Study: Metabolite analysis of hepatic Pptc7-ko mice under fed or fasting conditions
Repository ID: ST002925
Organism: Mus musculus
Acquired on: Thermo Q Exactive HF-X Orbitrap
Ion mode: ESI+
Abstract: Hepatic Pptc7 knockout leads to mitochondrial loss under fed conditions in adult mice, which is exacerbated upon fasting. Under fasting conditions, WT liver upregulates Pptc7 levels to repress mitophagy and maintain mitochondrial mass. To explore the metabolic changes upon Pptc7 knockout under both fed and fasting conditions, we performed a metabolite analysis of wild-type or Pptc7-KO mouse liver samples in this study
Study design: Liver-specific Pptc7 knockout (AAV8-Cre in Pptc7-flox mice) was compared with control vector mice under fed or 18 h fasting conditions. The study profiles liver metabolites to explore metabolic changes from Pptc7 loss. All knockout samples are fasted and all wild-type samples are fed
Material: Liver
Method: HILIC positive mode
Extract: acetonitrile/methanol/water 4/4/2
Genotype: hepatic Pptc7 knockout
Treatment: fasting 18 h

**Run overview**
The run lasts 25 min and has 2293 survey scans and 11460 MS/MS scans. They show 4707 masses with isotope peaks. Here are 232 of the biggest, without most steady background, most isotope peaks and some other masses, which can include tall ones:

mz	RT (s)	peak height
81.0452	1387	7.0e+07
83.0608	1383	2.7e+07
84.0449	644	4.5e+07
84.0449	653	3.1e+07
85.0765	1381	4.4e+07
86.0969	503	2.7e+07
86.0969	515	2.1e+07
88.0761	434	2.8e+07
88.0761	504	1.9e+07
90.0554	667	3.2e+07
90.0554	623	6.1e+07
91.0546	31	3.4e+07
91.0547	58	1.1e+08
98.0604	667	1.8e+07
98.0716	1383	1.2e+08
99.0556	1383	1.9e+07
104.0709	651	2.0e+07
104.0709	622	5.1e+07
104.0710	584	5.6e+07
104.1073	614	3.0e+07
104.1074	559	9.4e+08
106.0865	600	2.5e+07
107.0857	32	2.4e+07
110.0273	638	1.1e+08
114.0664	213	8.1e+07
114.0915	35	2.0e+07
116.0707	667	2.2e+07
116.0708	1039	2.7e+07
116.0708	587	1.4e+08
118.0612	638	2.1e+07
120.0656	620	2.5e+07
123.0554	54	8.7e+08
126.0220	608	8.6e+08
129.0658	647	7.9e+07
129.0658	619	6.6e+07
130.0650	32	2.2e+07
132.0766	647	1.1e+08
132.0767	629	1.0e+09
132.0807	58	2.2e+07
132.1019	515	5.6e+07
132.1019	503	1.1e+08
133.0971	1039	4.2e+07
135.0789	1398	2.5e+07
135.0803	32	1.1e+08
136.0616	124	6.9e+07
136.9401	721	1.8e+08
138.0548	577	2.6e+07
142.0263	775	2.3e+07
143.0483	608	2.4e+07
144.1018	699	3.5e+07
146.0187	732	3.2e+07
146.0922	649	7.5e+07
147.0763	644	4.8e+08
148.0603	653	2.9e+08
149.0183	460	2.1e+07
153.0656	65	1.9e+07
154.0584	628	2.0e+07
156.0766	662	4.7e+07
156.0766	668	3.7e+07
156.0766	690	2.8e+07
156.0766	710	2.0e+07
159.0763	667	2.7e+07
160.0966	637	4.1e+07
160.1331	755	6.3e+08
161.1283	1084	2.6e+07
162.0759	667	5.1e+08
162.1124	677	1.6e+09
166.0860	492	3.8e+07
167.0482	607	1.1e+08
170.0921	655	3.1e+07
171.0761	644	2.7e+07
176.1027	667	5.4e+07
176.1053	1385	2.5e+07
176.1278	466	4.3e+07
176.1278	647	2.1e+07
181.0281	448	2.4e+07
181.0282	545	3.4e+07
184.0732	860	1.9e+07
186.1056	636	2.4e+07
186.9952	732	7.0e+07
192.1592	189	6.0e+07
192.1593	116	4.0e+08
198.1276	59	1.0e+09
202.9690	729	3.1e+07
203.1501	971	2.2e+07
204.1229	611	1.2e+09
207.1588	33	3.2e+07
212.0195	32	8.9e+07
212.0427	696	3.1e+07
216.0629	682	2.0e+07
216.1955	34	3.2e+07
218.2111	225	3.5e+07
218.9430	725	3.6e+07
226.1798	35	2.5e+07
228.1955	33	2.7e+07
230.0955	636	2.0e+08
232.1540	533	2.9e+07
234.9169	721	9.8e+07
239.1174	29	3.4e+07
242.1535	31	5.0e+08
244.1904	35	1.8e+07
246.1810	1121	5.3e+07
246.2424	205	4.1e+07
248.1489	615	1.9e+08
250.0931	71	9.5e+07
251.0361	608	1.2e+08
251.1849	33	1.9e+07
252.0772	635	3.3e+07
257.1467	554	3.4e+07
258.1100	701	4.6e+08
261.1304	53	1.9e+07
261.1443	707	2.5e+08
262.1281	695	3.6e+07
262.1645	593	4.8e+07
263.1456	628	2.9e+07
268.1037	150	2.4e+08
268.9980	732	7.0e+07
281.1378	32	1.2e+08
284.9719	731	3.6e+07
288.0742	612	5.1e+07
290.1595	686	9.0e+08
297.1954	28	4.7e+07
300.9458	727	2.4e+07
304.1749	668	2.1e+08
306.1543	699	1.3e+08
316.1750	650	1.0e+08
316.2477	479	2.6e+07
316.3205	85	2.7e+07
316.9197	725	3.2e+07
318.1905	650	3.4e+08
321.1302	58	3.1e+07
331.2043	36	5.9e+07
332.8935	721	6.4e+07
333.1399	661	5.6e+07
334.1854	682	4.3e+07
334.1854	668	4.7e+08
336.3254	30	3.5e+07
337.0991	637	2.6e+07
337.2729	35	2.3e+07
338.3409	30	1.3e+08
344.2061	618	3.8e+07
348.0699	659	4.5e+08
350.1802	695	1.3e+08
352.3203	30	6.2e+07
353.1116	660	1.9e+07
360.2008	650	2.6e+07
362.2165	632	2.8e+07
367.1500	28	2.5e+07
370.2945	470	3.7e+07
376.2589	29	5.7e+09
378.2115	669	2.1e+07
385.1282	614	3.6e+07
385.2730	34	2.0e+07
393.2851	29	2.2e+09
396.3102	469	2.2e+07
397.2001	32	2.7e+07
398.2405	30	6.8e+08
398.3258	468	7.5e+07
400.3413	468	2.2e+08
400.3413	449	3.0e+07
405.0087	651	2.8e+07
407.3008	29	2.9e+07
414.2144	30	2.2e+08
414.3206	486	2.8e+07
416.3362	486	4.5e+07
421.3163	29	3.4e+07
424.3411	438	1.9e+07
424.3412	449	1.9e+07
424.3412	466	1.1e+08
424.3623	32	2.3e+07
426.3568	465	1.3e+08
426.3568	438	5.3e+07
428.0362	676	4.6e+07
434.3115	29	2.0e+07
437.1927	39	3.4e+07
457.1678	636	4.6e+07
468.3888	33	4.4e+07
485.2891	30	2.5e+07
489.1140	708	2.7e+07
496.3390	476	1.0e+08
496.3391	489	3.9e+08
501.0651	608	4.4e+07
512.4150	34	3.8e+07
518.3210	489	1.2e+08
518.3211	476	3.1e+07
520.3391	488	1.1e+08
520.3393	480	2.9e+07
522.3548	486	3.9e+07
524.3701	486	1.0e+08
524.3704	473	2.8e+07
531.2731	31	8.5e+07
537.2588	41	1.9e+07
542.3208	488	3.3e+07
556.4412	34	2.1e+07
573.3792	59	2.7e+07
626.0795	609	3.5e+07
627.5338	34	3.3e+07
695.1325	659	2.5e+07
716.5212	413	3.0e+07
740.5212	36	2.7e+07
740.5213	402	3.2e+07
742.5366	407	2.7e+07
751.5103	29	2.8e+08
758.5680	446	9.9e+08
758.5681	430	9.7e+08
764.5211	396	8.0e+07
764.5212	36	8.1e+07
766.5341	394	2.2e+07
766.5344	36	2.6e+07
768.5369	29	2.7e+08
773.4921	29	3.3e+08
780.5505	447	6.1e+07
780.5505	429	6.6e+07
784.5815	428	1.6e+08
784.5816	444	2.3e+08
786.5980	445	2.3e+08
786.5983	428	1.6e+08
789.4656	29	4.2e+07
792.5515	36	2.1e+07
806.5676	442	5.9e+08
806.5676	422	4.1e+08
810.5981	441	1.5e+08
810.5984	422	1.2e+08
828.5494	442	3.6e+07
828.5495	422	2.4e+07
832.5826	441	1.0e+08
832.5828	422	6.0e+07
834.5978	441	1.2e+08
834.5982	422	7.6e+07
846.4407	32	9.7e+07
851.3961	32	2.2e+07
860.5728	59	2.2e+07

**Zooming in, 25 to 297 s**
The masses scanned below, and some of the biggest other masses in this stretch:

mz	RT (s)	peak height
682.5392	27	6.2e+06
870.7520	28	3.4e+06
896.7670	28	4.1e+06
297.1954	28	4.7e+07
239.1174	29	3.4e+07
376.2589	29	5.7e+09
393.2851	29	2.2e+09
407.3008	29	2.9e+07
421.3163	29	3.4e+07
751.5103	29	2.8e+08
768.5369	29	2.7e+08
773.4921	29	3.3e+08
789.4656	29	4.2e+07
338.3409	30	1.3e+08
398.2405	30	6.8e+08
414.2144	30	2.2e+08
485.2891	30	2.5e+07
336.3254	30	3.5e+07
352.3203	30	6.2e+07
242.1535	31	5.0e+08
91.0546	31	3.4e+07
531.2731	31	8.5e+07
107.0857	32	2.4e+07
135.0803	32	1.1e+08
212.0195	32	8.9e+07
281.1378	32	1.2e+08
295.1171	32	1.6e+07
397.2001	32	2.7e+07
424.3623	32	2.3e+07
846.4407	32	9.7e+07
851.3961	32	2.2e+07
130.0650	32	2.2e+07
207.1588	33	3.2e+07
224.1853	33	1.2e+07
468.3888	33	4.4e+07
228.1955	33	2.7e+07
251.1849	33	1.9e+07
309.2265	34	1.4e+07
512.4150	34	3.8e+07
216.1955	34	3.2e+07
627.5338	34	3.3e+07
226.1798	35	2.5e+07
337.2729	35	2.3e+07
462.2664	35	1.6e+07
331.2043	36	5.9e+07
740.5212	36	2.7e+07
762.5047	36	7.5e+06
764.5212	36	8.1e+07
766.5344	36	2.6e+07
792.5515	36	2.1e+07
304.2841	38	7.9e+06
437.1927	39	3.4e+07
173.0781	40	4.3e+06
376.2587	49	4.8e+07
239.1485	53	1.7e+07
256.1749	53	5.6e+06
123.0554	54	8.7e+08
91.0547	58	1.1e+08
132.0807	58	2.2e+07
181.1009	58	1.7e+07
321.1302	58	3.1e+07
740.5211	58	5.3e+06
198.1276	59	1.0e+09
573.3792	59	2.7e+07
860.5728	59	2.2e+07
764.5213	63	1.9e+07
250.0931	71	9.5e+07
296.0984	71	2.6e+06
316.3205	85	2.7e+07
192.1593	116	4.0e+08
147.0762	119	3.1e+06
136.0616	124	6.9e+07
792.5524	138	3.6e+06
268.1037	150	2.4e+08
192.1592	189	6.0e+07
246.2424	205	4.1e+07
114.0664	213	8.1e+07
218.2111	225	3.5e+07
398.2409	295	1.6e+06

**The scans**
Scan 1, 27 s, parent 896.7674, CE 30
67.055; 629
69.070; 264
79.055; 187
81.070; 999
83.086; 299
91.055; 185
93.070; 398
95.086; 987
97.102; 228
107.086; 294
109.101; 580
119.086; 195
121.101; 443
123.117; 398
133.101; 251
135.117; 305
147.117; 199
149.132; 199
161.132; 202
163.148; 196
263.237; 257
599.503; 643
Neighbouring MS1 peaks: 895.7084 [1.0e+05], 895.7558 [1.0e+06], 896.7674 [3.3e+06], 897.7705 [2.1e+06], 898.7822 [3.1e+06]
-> Level 3: TG 54:6 | C57H98O6 | [M+NH4]+.
Peak assignments:
m/z 67.055 C5H7+
m/z 69.070 C5H9+
m/z 79.055 C6H7+
m/z 81.070 C6H9+
m/z 83.086 C6H11+
m/z 91.055 C7H7+
m/z 93.070 C7H9+
m/z 95.086 C7H11+
m/z 97.102 C7H13+
m/z 107.086 C8H11+
m/z 109.101 C8H13+
m/z 119.086 C9H11+
m/z 121.101 C9H13+
m/z 123.117 C9H15+
m/z 133.101 C10H13+
m/z 135.117 C10H15+
m/z 147.117 C11H15+
m/z 149.132 C11H17+
m/z 161.132 C12H17+
m/z 163.148 C12H19+
m/z 263.237 C18H31O+
m/z 599.503 C39H67O4+

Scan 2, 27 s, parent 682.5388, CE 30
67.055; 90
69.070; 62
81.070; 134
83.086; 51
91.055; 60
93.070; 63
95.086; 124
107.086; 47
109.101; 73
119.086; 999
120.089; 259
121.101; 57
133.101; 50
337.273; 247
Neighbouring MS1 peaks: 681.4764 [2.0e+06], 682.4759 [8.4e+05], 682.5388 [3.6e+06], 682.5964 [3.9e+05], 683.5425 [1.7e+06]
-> C43H72NO5+; most likely C43H68O5 as [M+NH4]+. No structure assigned. Likely class: Glycerolipids.
Peak assignments:
m/z 67.055 C5H7+
m/z 69.070 C5H9+
m/z 81.070 C6H9+
m/z 83.086 C6H11+
m/z 91.055 C7H7+
m/z 93.070 C7H9+
m/z 95.086 C7H11+
m/z 107.086 C8H11+
m/z 109.101 C8H13+
m/z 119.086 C9H11+
m/z 121.101 C9H13+
m/z 133.101 C10H13+

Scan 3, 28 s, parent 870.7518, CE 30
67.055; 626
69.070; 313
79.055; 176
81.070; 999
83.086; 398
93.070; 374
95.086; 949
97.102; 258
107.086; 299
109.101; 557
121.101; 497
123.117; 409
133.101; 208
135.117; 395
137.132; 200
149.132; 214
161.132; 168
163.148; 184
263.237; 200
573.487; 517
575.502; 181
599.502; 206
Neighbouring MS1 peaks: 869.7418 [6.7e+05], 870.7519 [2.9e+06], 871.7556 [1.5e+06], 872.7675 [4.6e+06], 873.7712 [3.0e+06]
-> Level 3: TG 52:5 | C55H96O6 | [M+NH4]+.
Peak assignments:
m/z 67.055 C5H7+
m/z 69.070 C5H9+
m/z 79.055 C6H7+
m/z 81.070 C6H9+
m/z 83.086 C6H11+
m/z 93.070 C7H9+
m/z 95.086 C7H11+
m/z 97.102 C7H13+
m/z 107.086 C8H11+
m/z 109.101 C8H13+
m/z 121.101 C9H13+
m/z 123.117 C9H15+
m/z 133.101 C10H13+
m/z 135.117 C10H15+
m/z 137.132 C10H17+
m/z 149.132 C11H17+
m/z 161.132 C12H17+
m/z 163.148 C12H19+
m/z 263.237 C18H31O+

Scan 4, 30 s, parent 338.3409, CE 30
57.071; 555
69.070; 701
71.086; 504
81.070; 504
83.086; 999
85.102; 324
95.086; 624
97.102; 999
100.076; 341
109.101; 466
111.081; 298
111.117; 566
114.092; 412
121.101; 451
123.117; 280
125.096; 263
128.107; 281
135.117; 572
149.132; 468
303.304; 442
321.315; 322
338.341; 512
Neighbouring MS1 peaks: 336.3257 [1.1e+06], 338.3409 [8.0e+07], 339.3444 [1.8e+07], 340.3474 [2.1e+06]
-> Ion formula C22H44NO+; adduct and structure open. Likely class: Fatty Acyls. Possibly formed in the source.
Peak assignments:
m/z 57.071 C4H9+
m/z 69.070 C5H9+
m/z 71.086 C5H11+
m/z 81.070 C6H9+
m/z 83.086 C6H11+
m/z 85.102 C6H13+
m/z 95.086 C7H11+
m/z 97.102 C7H13+
m/z 100.076 C5H10NO+
m/z 109.101 C8H13+
m/z 111.081 C7H11O+
m/z 111.117 C8H15+
m/z 114.092 C6H12NO+
m/z 121.101 C9H13+
m/z 123.117 C9H15+
m/z 125.096 C8H13O+
m/z 128.107 C7H14NO+
m/z 135.117 C10H15+
m/z 149.132 C11H17+
m/z 338.341 C22H44NO+ (precursor)

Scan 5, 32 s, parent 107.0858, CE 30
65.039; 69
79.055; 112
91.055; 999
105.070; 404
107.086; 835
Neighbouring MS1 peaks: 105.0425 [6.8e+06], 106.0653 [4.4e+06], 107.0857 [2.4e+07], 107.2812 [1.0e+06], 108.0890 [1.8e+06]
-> Ion formula C8H11+; adduct and structure open.
Peak assignments:
m/z 65.039 C5H5+ (loss of C3H6)
m/z 79.055 C6H7+ (loss of C2H4)
m/z 91.055 C7H7+ (loss of CH4)
m/z 107.086 C8H11+ (precursor)
Possible structures for C8H12O [M+H-H2O]+ (probability):
2,5-dimethylcyclohexa-2,4-dien-1-ol, CC1=CC=C(C)C(O)C1 7%
1,5-dimethylcyclohexa-2,4-dien-1-ol, CC1=CC=CC(C)(O)C1 6%
1,4-dimethylcyclohexa-2,4-dien-1-ol, CC1=CCC(C)(O)C=C1 5%
not listed 82%

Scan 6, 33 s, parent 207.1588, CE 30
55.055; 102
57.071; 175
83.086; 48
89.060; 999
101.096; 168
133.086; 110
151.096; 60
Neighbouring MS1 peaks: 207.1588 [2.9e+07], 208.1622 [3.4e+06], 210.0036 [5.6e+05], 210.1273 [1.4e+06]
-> Ion formula C10H23O4+; adduct and structure open. Likely class: Organooxygen compounds.
Peak assignments:
m/z 55.055 C4H7+
m/z 57.071 C4H9+ (loss of C6H14O4)
m/z 83.086 C6H11+
m/z 89.060 C4H9O2+ (loss of C6H14O2)
m/z 101.096 C6H13O+ (loss of C4H10O3)
m/z 133.086 C6H13O3+ (loss of C4H10O)
m/z 151.096 C6H15O4+ (loss of C4H8)

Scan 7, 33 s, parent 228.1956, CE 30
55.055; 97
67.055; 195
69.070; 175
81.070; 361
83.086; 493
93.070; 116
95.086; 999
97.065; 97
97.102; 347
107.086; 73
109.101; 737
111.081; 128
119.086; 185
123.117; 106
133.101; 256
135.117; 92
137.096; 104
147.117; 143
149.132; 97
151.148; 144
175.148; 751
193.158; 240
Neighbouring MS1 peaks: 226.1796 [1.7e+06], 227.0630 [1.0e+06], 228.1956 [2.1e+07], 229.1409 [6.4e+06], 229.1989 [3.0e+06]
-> Ion formula C13H26NO2+; adduct and structure open. Likely class: Fatty Acyls.
Peak assignments:
m/z 55.055 C4H7+ (loss of C9H19NO2)
m/z 67.055 C5H7+ (loss of C8H19NO2)
m/z 69.070 C5H9+ (loss of C8H17NO2)
m/z 81.070 C6H9+ (loss of C7H17NO2)
m/z 83.086 C6H11+ (loss of C7H15NO2)
m/z 93.070 C7H9+
m/z 95.086 C7H11+ (loss of C6H15NO2)
m/z 97.065 C6H9O+ (loss of C7H17NO)
m/z 97.102 C7H13+ (loss of C6H13NO2)
m/z 107.086 C8H11+
m/z 109.101 C8H13+ (loss of C5H13NO2)
m/z 111.081 C7H11O+ (loss of C6H15NO)
m/z 119.086 C9H11+
m/z 123.117 C9H15+ (loss of C4H11NO2)
m/z 133.101 C10H13+
m/z 135.117 C10H15+
m/z 147.117 C11H15+
m/z 149.132 C11H17+
m/z 151.148 C11H19+ (loss of C2H7NO2)
m/z 175.148 C13H19+ (loss of 2 H2O + NH3)
m/z 193.158 C13H21O+ (loss of H2O + NH3)

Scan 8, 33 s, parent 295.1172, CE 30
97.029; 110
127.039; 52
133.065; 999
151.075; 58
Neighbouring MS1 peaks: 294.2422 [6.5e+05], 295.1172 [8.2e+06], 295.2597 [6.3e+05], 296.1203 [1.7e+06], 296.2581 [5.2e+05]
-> Ion formula C15H19O6+; adduct and structure open.
Peak assignments:
m/z 97.029 C5H5O2+ (loss of C10H14O4)
m/z 127.039 C6H7O3+ (loss of C9H12O3)
m/z 133.065 C9H9O+ (loss of C6H10O5)
m/z 151.075 C9H11O2+ (loss of C6H8O4)

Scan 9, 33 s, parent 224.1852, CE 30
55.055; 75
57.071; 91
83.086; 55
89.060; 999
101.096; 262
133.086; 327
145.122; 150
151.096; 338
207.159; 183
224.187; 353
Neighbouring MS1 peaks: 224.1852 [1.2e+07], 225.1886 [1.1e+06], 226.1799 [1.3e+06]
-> Triethylene glycol monobutyl ether, CCCCOCCOCCOCCO; C10H22O4, [M+NH4]+. No standard was run. Likely class: Organooxygen compounds.
Peak assignments:
m/z 55.055 C4H7+
m/z 57.071 C4H9+
m/z 83.086 C6H11+
m/z 89.060 C4H9O2+
m/z 101.096 C6H13O+
m/z 145.122 C8H17O2+
m/z 151.096 C6H15O4+ (loss of C4H11N)
m/z 207.159 C10H23O4+ (loss of NH3)
m/z 224.187 C10H26NO4+ (precursor)
Possible structures for C10H22O4 [M+NH4]+ (probability):
Triethylene glycol monobutyl ether, CCCCOCCOCCOCCO 98%
not listed 2%

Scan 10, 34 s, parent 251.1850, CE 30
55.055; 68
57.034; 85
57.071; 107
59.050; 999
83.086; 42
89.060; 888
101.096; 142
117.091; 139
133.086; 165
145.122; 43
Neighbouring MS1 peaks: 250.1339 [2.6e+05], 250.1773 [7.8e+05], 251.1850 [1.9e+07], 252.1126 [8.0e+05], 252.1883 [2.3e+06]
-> C12H27O5+; most likely C12H26O5 as [M+H]+. No structure assigned. Likely class: Organooxygen compounds.
Peak assignments:
m/z 55.055 C4H7+
m/z 57.034 C3H5O+
m/z 57.071 C4H9+ (loss of C8H18O5)
m/z 59.050 C3H7O+ (loss of C9H20O4)
m/z 83.086 C6H11+
m/z 89.060 C4H9O2+ (loss of C8H18O3)
m/z 101.096 C6H13O+ (loss of C6H14O4)
m/z 117.091 C6H13O2+ (loss of C6H14O3)
m/z 133.086 C6H13O3+ (loss of C6H14O2)
m/z 145.122 C8H17O2+ (loss of C4H10O3)
Possible structures for C12H26O5 [M+H]+ (probability):
Tetraethyleneglycol monobutyl ether, CCCCOCCOCCOCCOCCO 24%
not listed 76%

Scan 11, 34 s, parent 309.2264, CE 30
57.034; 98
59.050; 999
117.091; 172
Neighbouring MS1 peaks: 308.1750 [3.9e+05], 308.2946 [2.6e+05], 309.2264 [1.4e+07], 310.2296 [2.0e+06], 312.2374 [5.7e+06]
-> C15H33O6+; most likely C15H32O6 as [M+H]+. No structure assigned. Likely class: Organooxygen compounds.
Peak assignments:
m/z 57.034 C3H5O+
m/z 59.050 C3H7O+
m/z 117.091 C6H13O2+ (loss of C9H20O4)
Possible structures for C15H32O6 [M+H]+ (probability):
PPG (5), CC(O)COC(C)COC(C)COC(C)COC(C)CO 28%
CC(O)COCC(C)OC(C)COCC(C)OC(C)CO 8%
CC(O)COC(C)COCC(C)OCC(C)OCC(C)O 4%
OCCCOCCCOCCCOCCCOCCCO 3%
not listed 57%

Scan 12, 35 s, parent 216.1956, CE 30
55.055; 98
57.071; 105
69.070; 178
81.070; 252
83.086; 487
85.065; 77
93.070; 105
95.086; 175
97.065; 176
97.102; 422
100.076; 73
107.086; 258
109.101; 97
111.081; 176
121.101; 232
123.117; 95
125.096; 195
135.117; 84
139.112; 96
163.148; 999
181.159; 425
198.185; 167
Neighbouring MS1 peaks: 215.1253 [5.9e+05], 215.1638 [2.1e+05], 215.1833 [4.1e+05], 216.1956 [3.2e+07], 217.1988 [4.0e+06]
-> Ion formula C12H26NO2+; adduct and structure open. Likely class: Fatty Acyls.
Peak assignments:
m/z 55.055 C4H7+ (loss of C8H19NO2)
m/z 57.071 C4H9+ (loss of C8H17NO2)
m/z 69.070 C5H9+ (loss of C7H17NO2)
m/z 81.070 C6H9+
m/z 83.086 C6H11+ (loss of C6H15NO2)
m/z 85.065 C5H9O+ (loss of C7H17NO)
m/z 93.070 C7H9+
m/z 95.086 C7H11+
m/z 97.065 C6H9O+
m/z 97.102 C7H13+ (loss of C5H13NO2)
m/z 100.076 C5H10NO+ (loss of C7H16O)
m/z 107.086 C8H11+
m/z 109.101 C8H13+
m/z 111.081 C7H11O+
m/z 121.101 C9H13+
m/z 123.117 C9H15+
m/z 135.117 C10H15+
m/z 139.112 C9H15O+
m/z 163.148 C12H19+ (loss of 2 H2O + NH3)
m/z 181.159 C12H21O+ (loss of H2O + NH3)
m/z 198.185 C12H24NO+ (loss of H2O)

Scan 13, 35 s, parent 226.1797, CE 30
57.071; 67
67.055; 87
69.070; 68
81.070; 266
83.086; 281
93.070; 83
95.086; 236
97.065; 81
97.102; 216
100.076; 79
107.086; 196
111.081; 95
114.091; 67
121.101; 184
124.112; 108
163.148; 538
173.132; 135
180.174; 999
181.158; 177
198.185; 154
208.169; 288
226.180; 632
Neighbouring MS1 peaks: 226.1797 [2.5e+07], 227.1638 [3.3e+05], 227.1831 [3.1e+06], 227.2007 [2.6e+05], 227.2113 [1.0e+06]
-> Level 3: related to the [M+H-H2O]+ ion of Brassylic acid, O=C(O)CCCCCCCCCCCC(=O)O, with +HN -O (-0.9840 Da). Ion formula C13H24NO2+. The link is tentative.
Peak assignments:
m/z 81.070 C6H9+ (loss of C7H15NO2)
m/z 83.086 C6H11+ (loss of C7H13NO2)
m/z 93.070 C7H9+ (loss of C6H15NO2)
m/z 95.086 C7H11+ (loss of C6H13NO2)
m/z 97.065 C6H9O+ (loss of C7H15NO)
m/z 97.102 C7H13+ (loss of C6H11NO2)
m/z 100.076 C5H10NO+ (loss of C8H14O)
m/z 107.086 C8H11+ (loss of C5H13NO2)
m/z 111.081 C7H11O+ (loss of C6H13NO)
m/z 114.091 C6H12NO+ (loss of C7H12O)
m/z 121.101 C9H13+ (loss of C4H11NO2)
m/z 124.112 C8H14N+ (loss of C5H10O2)
m/z 163.148 C12H19+ (loss of CH5NO2)
m/z 173.132 C13H17+ (loss of 2 H2O + NH3)
m/z 180.174 C12H22N+ (loss of CH2O2)
m/z 181.158 C12H21O+ (loss of CH3NO)
m/z 208.169 C13H22NO+ (loss of H2O)
m/z 226.180 C13H24NO2+ (precursor)

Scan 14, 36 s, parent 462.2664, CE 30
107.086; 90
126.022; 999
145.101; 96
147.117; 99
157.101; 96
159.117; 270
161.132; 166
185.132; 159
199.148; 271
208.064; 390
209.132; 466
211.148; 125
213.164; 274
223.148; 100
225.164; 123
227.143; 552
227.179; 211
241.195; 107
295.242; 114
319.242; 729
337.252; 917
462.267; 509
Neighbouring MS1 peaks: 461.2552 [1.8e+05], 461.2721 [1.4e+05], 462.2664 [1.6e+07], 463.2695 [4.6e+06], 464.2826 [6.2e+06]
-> Best ion formula, uncertain: C26H40NO4S+.
Peak assignments:
m/z 107.086 C8H11+
m/z 126.022 C2H8NO3S+
m/z 145.101 C11H13+
m/z 147.117 C11H15+
m/z 157.101 C12H13+
m/z 159.117 C12H15+
m/z 161.132 C12H17+
m/z 185.132 C14H17+
m/z 199.148 C15H19+
m/z 208.064 C7H14NO4S+
m/z 209.132 C16H17+
m/z 211.148 C16H19+
m/z 213.164 C16H21+
m/z 223.148 C17H19+
m/z 225.164 C17H21+
m/z 227.143 C16H19O+
m/z 227.179 C17H23+
m/z 241.195 C18H25+
m/z 295.242 C22H31+ (loss of C4H9NO4S)
m/z 319.242 C24H31+
m/z 337.252 C24H33O+ (loss of C2H7NO3S)
m/z 462.267 C26H40NO4S+ (precursor)

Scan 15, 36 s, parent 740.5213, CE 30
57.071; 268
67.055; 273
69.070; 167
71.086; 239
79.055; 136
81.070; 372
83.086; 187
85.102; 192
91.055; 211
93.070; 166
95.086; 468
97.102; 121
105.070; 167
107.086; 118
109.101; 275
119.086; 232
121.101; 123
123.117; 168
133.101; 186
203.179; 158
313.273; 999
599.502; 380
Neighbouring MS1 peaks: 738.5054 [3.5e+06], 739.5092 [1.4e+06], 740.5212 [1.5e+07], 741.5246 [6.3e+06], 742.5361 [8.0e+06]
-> PE 36:4, C41H74NO8P, [M+H]+; phosphatidylethanolamine by its class-specific fragments.
Peak assignments:
m/z 57.071 C4H9+
m/z 67.055 C5H7+
m/z 69.070 C5H9+
m/z 71.086 C5H11+
m/z 79.055 C6H7+
m/z 81.070 C6H9+
m/z 83.086 C6H11+
m/z 85.102 C6H13+
m/z 91.055 C7H7+
m/z 93.070 C7H9+
m/z 95.086 C7H11+
m/z 97.102 C7H13+
m/z 105.070 C8H9+
m/z 107.086 C8H11+
m/z 109.101 C8H13+
m/z 119.086 C9H11+
m/z 121.101 C9H13+
m/z 123.117 C9H15+
m/z 133.101 C10H13+
m/z 203.179 C15H23+
m/z 313.273 C19H37O3+
m/z 599.502 C39H67O4+ (loss of C2H8NO4P)

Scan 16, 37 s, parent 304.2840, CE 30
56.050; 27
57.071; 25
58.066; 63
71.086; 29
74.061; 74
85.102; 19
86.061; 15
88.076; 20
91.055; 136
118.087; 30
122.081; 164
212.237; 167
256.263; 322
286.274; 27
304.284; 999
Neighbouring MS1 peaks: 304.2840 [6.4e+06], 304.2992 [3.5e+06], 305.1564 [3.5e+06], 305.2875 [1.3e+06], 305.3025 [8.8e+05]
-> Ion formula C17H38NO3+; adduct and structure open. Likely class: Organonitrogen compounds.
Peak assignments:
m/z 56.050 C3H6N+
m/z 57.071 C4H9+
m/z 58.066 C3H8N+
m/z 71.086 C5H11+
m/z 74.061 C3H8NO+
m/z 85.102 C6H13+
m/z 86.061 C4H8NO+
m/z 88.076 C4H10NO+
m/z 91.055 C7H7+
m/z 118.087 C5H12NO2+ (loss of C12H26O)
m/z 122.081 C4H12NO3+ (loss of C13H26)
m/z 212.237 C14H30N+ (loss of C3H8O3)
m/z 256.263 C16H34NO+ (loss of CH4O2)
m/z 286.274 C17H36NO2+ (loss of H2O)
m/z 304.284 C17H38NO3+ (precursor)

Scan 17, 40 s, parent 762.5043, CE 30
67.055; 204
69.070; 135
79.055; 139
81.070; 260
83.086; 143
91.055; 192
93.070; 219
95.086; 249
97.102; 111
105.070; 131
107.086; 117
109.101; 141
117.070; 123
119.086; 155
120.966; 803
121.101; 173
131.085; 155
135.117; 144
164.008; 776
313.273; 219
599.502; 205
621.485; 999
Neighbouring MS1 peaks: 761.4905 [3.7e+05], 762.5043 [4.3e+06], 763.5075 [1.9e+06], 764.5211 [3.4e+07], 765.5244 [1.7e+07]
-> Comes out with scan 15, and together they fit one molecule, C41H74NO8P, as [M+H]+ there and [M+Na]+ here. [M+Na]+ of PE 36:4, C41H74NO8P. This ion alone may not settle the call.
Peak assignments:
m/z 67.055 C5H7+
m/z 69.070 C5H9+
m/z 79.055 C6H7+
m/z 81.070 C6H9+
m/z 83.086 C6H11+
m/z 91.055 C7H7+
m/z 93.070 C7H9+
m/z 95.086 C7H11+
m/z 97.102 C7H13+
m/z 105.070 C8H9+
m/z 107.086 C8H11+
m/z 109.101 C8H13+
m/z 117.070 C9H9+
m/z 119.086 C9H11+
m/z 121.101 C9H13+
m/z 131.085 C10H11+
m/z 135.117 C10H15+
m/z 164.008 C2H8NNaO4P+
m/z 599.502 C37H68NaO4+ (loss of C4H6NO4P)
m/z 621.485 C39H66NaO4+ (loss of C2H8NO4P)

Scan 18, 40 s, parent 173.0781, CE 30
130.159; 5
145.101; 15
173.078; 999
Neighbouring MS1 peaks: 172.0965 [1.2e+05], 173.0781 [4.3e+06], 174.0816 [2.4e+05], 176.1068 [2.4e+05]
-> Ion formula C6H14NaO4+; adduct and structure open. This ion alone may not settle the call.

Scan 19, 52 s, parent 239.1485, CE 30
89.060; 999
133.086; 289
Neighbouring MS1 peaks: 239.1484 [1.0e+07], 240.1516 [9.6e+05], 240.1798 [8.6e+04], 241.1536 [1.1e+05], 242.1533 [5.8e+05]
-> Ion formula C10H23O6+; adduct and structure open. Likely class: Organooxygen compounds.
Peak assignments:
m/z 89.060 C4H9O2+ (loss of C6H14O4)
m/z 133.086 C6H13O3+ (loss of C4H10O3)

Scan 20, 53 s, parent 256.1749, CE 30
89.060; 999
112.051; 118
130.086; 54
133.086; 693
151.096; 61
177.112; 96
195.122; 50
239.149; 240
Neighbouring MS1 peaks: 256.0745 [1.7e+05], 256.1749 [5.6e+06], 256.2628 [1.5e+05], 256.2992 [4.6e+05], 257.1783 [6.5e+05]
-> Appears at about the same time as scan 19, and the two masses fit one molecule, C10H22O6, as [M+H]+ there and [M+NH4]+ here. pentaethylene glycol, OCCOCCOCCOCCOCCO; C10H22O6, [M+NH4]+. No standard was run. Likely class: Organooxygen compounds.
Peak assignments:
m/z 89.060 C4H9O2+
m/z 133.086 C6H13O3+
m/z 151.096 C6H15O4+ (loss of C4H11NO2)
m/z 177.112 C8H17O4+
m/z 195.122 C8H19O5+ (loss of C2H7NO)
m/z 239.149 C10H23O6+ (loss of NH3)
Possible structures for C10H22O6 [M+NH4]+ (probability):
pentaethylene glycol, OCCOCCOCCOCCOCCO 91%
not listed 9%

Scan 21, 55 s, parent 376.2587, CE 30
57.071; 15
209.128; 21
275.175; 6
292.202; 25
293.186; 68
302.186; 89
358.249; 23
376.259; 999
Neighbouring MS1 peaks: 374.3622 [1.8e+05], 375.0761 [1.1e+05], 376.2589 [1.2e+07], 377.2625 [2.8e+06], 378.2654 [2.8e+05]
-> Ion formula C21H34N3O3+; adduct and structure open. Likely class: Benzene and substituted derivatives.
Peak assignments:
m/z 57.071 C4H9+
m/z 209.128 C11H17N2O2+ (loss of C10H17NO)
m/z 275.175 C16H23N2O2+ (loss of C5H11NO)
m/z 292.202 C16H26N3O2+ (loss of C5H8O)
m/z 293.186 C16H25N2O3+ (loss of C5H9N)
m/z 302.186 C17H24N3O2+ (loss of C4H10O)
m/z 358.249 C21H32N3O2+ (loss of H2O)
m/z 376.259 C21H34N3O3+ (precursor)

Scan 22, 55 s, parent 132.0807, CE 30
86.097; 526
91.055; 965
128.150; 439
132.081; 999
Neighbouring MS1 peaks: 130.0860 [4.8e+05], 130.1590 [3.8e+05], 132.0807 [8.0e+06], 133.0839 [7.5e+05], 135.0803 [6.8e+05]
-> Ion formula C9H10N+; adduct and structure open.
Peak assignments:
m/z 91.055 C7H7+ (loss of C2H3N)
m/z 132.081 C9H10N+ (precursor)

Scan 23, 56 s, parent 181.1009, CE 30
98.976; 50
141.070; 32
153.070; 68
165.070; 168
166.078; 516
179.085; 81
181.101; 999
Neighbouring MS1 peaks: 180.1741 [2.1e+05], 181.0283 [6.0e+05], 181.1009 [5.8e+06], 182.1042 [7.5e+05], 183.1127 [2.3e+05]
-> Ion formula C14H13+; adduct and structure open.
Peak assignments:
m/z 141.070 C11H9+ (loss of C3H4)
m/z 153.070 C12H9+ (loss of C2H4)
m/z 165.070 C13H9+ (loss of CH4)
m/z 166.078 C13H10+•
m/z 181.101 C14H13+ (precursor)

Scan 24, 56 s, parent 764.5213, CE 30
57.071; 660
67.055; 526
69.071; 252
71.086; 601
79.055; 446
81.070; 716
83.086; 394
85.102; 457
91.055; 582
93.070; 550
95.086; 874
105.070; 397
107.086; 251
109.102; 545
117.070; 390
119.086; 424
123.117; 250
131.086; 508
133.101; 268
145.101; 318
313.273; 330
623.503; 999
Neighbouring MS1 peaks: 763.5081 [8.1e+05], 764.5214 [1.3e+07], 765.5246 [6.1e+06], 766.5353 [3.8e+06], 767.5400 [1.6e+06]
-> [M+H]+ of PE 38:6, C43H74NO8P (rule-based lipid annotation).
Peak assignments:
m/z 57.071 C4H9+
m/z 67.055 C5H7+
m/z 69.071 C5H9+
m/z 71.086 C5H11+
m/z 79.055 C6H7+
m/z 81.070 C6H9+
m/z 83.086 C6H11+
m/z 85.102 C6H13+
m/z 91.055 C7H7+
m/z 93.070 C7H9+
m/z 95.086 C7H11+
m/z 105.070 C8H9+
m/z 107.086 C8H11+
m/z 109.102 C8H13+
m/z 117.070 C9H9+
m/z 119.086 C9H11+
m/z 123.117 C9H15+
m/z 131.086 C10H11+
m/z 133.101 C10H13+
m/z 145.101 C11H13+
m/z 313.273 C19H37O3+

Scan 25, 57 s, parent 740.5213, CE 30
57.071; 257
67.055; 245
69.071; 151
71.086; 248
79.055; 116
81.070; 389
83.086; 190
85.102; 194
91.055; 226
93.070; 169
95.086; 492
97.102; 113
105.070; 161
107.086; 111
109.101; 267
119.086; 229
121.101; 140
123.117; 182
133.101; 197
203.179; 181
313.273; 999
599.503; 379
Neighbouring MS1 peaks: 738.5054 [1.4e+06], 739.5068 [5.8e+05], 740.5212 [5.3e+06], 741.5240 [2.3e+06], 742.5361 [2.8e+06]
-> PE 36:4, C41H74NO8P, [M+H]+; phosphatidylethanolamine by its class-specific fragments.
Peak assignments:
m/z 57.071 C4H9+
m/z 67.055 C5H7+
m/z 69.071 C5H9+
m/z 71.086 C5H11+
m/z 79.055 C6H7+
m/z 81.070 C6H9+
m/z 83.086 C6H11+
m/z 85.102 C6H13+
m/z 91.055 C7H7+
m/z 93.070 C7H9+
m/z 95.086 C7H11+
m/z 97.102 C7H13+
m/z 105.070 C8H9+
m/z 107.086 C8H11+
m/z 109.101 C8H13+
m/z 119.086 C9H11+
m/z 121.101 C9H13+
m/z 123.117 C9H15+
m/z 133.101 C10H13+
m/z 203.179 C15H23+
m/z 313.273 C19H37O3+
m/z 599.503 C39H67O4+ (loss of C2H8NO4P)

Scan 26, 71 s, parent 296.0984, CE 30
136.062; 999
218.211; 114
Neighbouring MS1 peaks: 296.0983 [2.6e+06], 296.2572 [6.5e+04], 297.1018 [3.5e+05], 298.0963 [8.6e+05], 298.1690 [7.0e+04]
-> C11H14N5O5+; most likely C11H13N5O5 as [M+H]+. No structure assigned.
Peak assignments:
m/z 136.062 C5H6N5+ (loss of C6H8O5)
Possible structures for C11H13N5O5 [M+H]+ (probability):
Nc1ncnc2c1ncn2C1OC(COC=O)C(O)C1O 36%
not listed 64%

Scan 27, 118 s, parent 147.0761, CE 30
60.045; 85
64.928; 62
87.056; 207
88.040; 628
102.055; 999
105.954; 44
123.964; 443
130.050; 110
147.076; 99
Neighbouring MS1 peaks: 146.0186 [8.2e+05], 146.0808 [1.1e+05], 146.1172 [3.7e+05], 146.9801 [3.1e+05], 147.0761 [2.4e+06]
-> C5H10N2O3, seen as [M+H]+. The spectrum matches Asparagine methyl ester, COC(=O)C(N)CC(N)=O (MSI level 2). (Carboxylic acids and derivatives).
Peak assignments:
m/z 60.045 C2H6NO+ (loss of C3H5NO2)
m/z 87.056 C3H7N2O+ (loss of C2H4O2)
m/z 88.040 C3H6NO2+ (loss of C2H5NO)
m/z 102.055 C4H8NO2+ (loss of CH3NO)
m/z 130.050 C5H8NO3+ (loss of NH3)
m/z 147.076 C5H11N2O3+ (precursor)

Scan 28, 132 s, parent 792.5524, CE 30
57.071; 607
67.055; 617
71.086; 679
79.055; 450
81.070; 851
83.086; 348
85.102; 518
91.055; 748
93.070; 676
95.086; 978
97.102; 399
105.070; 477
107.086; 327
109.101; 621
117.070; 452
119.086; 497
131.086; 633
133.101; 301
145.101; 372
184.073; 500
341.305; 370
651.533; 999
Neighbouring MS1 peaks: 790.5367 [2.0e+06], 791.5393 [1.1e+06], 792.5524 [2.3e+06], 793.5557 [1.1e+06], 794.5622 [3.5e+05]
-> Ion formula C45H79NO8P+; adduct and structure open. Likely class: Glycerophospholipids.
Peak assignments:
m/z 57.071 C4H9+
m/z 67.055 C5H7+
m/z 71.086 C5H11+
m/z 79.055 C6H7+
m/z 81.070 C6H9+
m/z 83.086 C6H11+
m/z 85.102 C6H13+
m/z 91.055 C7H7+
m/z 93.070 C7H9+
m/z 95.086 C7H11+
m/z 97.102 C7H13+
m/z 105.070 C8H9+
m/z 107.086 C8H11+
m/z 109.101 C8H13+
m/z 117.070 C9H9+
m/z 119.086 C9H11+
m/z 131.086 C10H11+
m/z 133.101 C10H13+
m/z 145.101 C11H13+
m/z 184.073 C5H15NO4P+
m/z 341.305 C21H41O3+

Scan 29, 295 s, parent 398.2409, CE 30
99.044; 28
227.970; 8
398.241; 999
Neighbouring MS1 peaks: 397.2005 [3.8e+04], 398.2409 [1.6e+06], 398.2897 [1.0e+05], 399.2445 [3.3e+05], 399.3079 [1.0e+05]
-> [M+Na]+ of C21H33N3O3, probably CC(C)(C)C(=O)Nc1cc(NC(=O)C(C)(C)C)cc(NC(=O)C(C)(C)C)c1. This ion alone may not settle the call.
Peak assignments:
m/z 99.044 C5H7O2+
m/z 398.241 C21H33N3NaO3+ (precursor)

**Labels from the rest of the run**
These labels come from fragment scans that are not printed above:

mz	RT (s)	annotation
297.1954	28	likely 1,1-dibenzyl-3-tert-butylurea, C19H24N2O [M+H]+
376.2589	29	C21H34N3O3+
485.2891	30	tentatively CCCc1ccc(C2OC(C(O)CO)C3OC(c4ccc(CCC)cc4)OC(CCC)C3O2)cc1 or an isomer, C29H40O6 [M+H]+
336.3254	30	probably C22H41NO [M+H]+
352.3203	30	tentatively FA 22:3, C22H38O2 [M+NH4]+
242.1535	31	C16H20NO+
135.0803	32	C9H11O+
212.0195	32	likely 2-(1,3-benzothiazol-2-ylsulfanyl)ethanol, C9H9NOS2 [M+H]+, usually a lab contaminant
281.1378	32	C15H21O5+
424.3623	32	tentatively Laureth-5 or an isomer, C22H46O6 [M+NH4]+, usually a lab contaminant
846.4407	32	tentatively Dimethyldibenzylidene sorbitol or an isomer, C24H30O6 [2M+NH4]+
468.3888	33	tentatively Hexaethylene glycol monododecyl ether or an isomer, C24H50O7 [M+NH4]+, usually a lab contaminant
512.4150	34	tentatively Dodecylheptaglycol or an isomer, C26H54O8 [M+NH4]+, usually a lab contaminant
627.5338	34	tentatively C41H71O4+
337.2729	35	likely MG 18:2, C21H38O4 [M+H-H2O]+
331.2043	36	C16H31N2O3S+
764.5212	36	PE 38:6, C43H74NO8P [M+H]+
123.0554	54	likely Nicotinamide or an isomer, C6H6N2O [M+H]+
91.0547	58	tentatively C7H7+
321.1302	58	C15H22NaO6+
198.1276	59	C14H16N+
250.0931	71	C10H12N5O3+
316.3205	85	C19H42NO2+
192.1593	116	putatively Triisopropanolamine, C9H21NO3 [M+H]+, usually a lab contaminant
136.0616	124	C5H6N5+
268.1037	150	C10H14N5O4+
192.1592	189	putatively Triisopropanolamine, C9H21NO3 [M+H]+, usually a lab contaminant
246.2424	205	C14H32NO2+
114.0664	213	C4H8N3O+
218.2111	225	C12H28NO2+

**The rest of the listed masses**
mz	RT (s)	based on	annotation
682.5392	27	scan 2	probably C43H68O5 [M+NH4]+
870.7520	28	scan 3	TG 52:5, C55H96O6 [M+NH4]+
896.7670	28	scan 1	TG 54:6, C57H98O6 [M+NH4]+
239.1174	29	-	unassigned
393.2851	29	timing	probably [M+NH4]+ of the molecule that gives 376.2589 (C21H33N3O3)
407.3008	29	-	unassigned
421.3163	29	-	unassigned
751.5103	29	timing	probably [2M+H]+ of the molecule that gives 376.2589 (C21H33N3O3)
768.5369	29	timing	probably [2M+NH4]+ of the molecule that gives 376.2589 (C21H33N3O3)
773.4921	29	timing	probably [2M+Na]+ of the molecule that gives 376.2589 (C21H33N3O3)
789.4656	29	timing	probably [2M+K]+ of the molecule that gives 376.2589 (C21H33N3O3)
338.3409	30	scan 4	C22H44NO+
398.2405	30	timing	probably [M+Na]+ of the molecule that gives 376.2589 (C21H33N3O3)
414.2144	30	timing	probably [M+K]+ of the molecule that gives 376.2589 (C21H33N3O3)
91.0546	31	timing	probably an in-source fragment of the molecule that gives 107.0857 (C8H11+)
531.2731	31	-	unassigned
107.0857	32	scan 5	C8H11+
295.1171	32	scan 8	C15H19O6+
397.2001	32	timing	probably [M+H-H2O]+ of the molecule that gives 846.4407 (tentatively Dimethyldibenzylidene sorbitol or an isomer)
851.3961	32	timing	probably [2M+Na]+ of the molecule that gives 846.4407 (tentatively Dimethyldibenzylidene sorbitol or an isomer)
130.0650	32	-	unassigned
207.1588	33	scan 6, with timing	probably [M+H]+ of the molecule that gives 224.1853 (Triethylene glycol monobutyl ether), usually a lab contaminant
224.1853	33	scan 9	Triethylene glycol monobutyl ether, C10H22O4 [M+NH4]+, usually a lab contaminant
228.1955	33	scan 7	C13H26NO2+
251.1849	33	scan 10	probably C12H26O5 [M+H]+
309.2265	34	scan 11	probably C15H32O6 [M+H]+
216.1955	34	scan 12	C12H26NO2+
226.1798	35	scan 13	C13H24NO2+
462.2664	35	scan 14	tentatively C26H40NO4S+
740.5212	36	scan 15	PE 36:4, C41H74NO8P [M+H]+
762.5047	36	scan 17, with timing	probably [M+Na]+ of the molecule that gives 740.5212 (PE 36:4)
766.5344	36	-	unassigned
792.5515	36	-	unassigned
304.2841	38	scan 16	C17H38NO3+
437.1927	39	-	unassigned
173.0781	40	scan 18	probably C6H14NaO4+
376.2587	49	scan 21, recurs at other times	C21H34N3O3+ (perhaps background, or a peak's tail)
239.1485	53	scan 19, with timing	probably [M+H]+ of the molecule that gives 256.1749 (pentaethylene glycol), usually a lab contaminant
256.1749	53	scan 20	pentaethylene glycol, C10H22O6 [M+NH4]+, usually a lab contaminant
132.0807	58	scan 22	C9H10N+
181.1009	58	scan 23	C14H13+
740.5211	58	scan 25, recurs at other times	PE 36:4, C41H74NO8P [M+H]+ (perhaps background, or a peak's tail)
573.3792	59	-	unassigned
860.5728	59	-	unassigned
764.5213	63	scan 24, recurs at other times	PE 38:6, C43H74NO8P [M+H]+ (perhaps background, or a peak's tail)
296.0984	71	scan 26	probably C11H13N5O5 [M+H]+
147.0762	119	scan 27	putatively Asparagine methyl ester, C5H10N2O3 [M+H]+
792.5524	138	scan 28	C45H79NO8P+
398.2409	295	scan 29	likely CC(C)(C)C(=O)Nc1cc(NC(=O)C(C)(C)C)cc(NC(=O)C(C)(C)C)c1, C21H33N3O3 [M+Na]+, usually a lab contaminant

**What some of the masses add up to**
- At 29 s, 8 masses probably come from one molecule, C21H33N3O3: 376.2589 [M+H]+, 398.2405 [M+Na]+, 393.2851 [M+NH4]+, 414.2144 [M+K]+, 751.5103 [2M+H]+, 773.4921 [2M+Na]+, 768.5369 [2M+NH4]+ and 789.4656 [2M+K]+.
- At 32 s, 3 masses probably come from one molecule, tentatively Dimethyldibenzylidene sorbitol or an isomer (C24H30O6): 846.4407 [2M+NH4]+, 397.2001 [M+H-H2O]+ and 851.3961 [2M+Na]+.
- At 33 s, 2 masses probably come from one molecule, Triethylene glycol monobutyl ether (C10H22O4), usually a lab contaminant: 224.1853 [M+NH4]+ and 207.1588 [M+H]+.
- At 36 s, 2 masses probably come from one molecule, PE 36:4 (C41H74NO8P): 740.5212 [M+H]+ and 762.5047 [M+Na]+.
- At 53 s, 2 masses probably come from one molecule, pentaethylene glycol (C10H22O6), usually a lab contaminant: 256.1749 [M+NH4]+ and 239.1485 [M+H]+.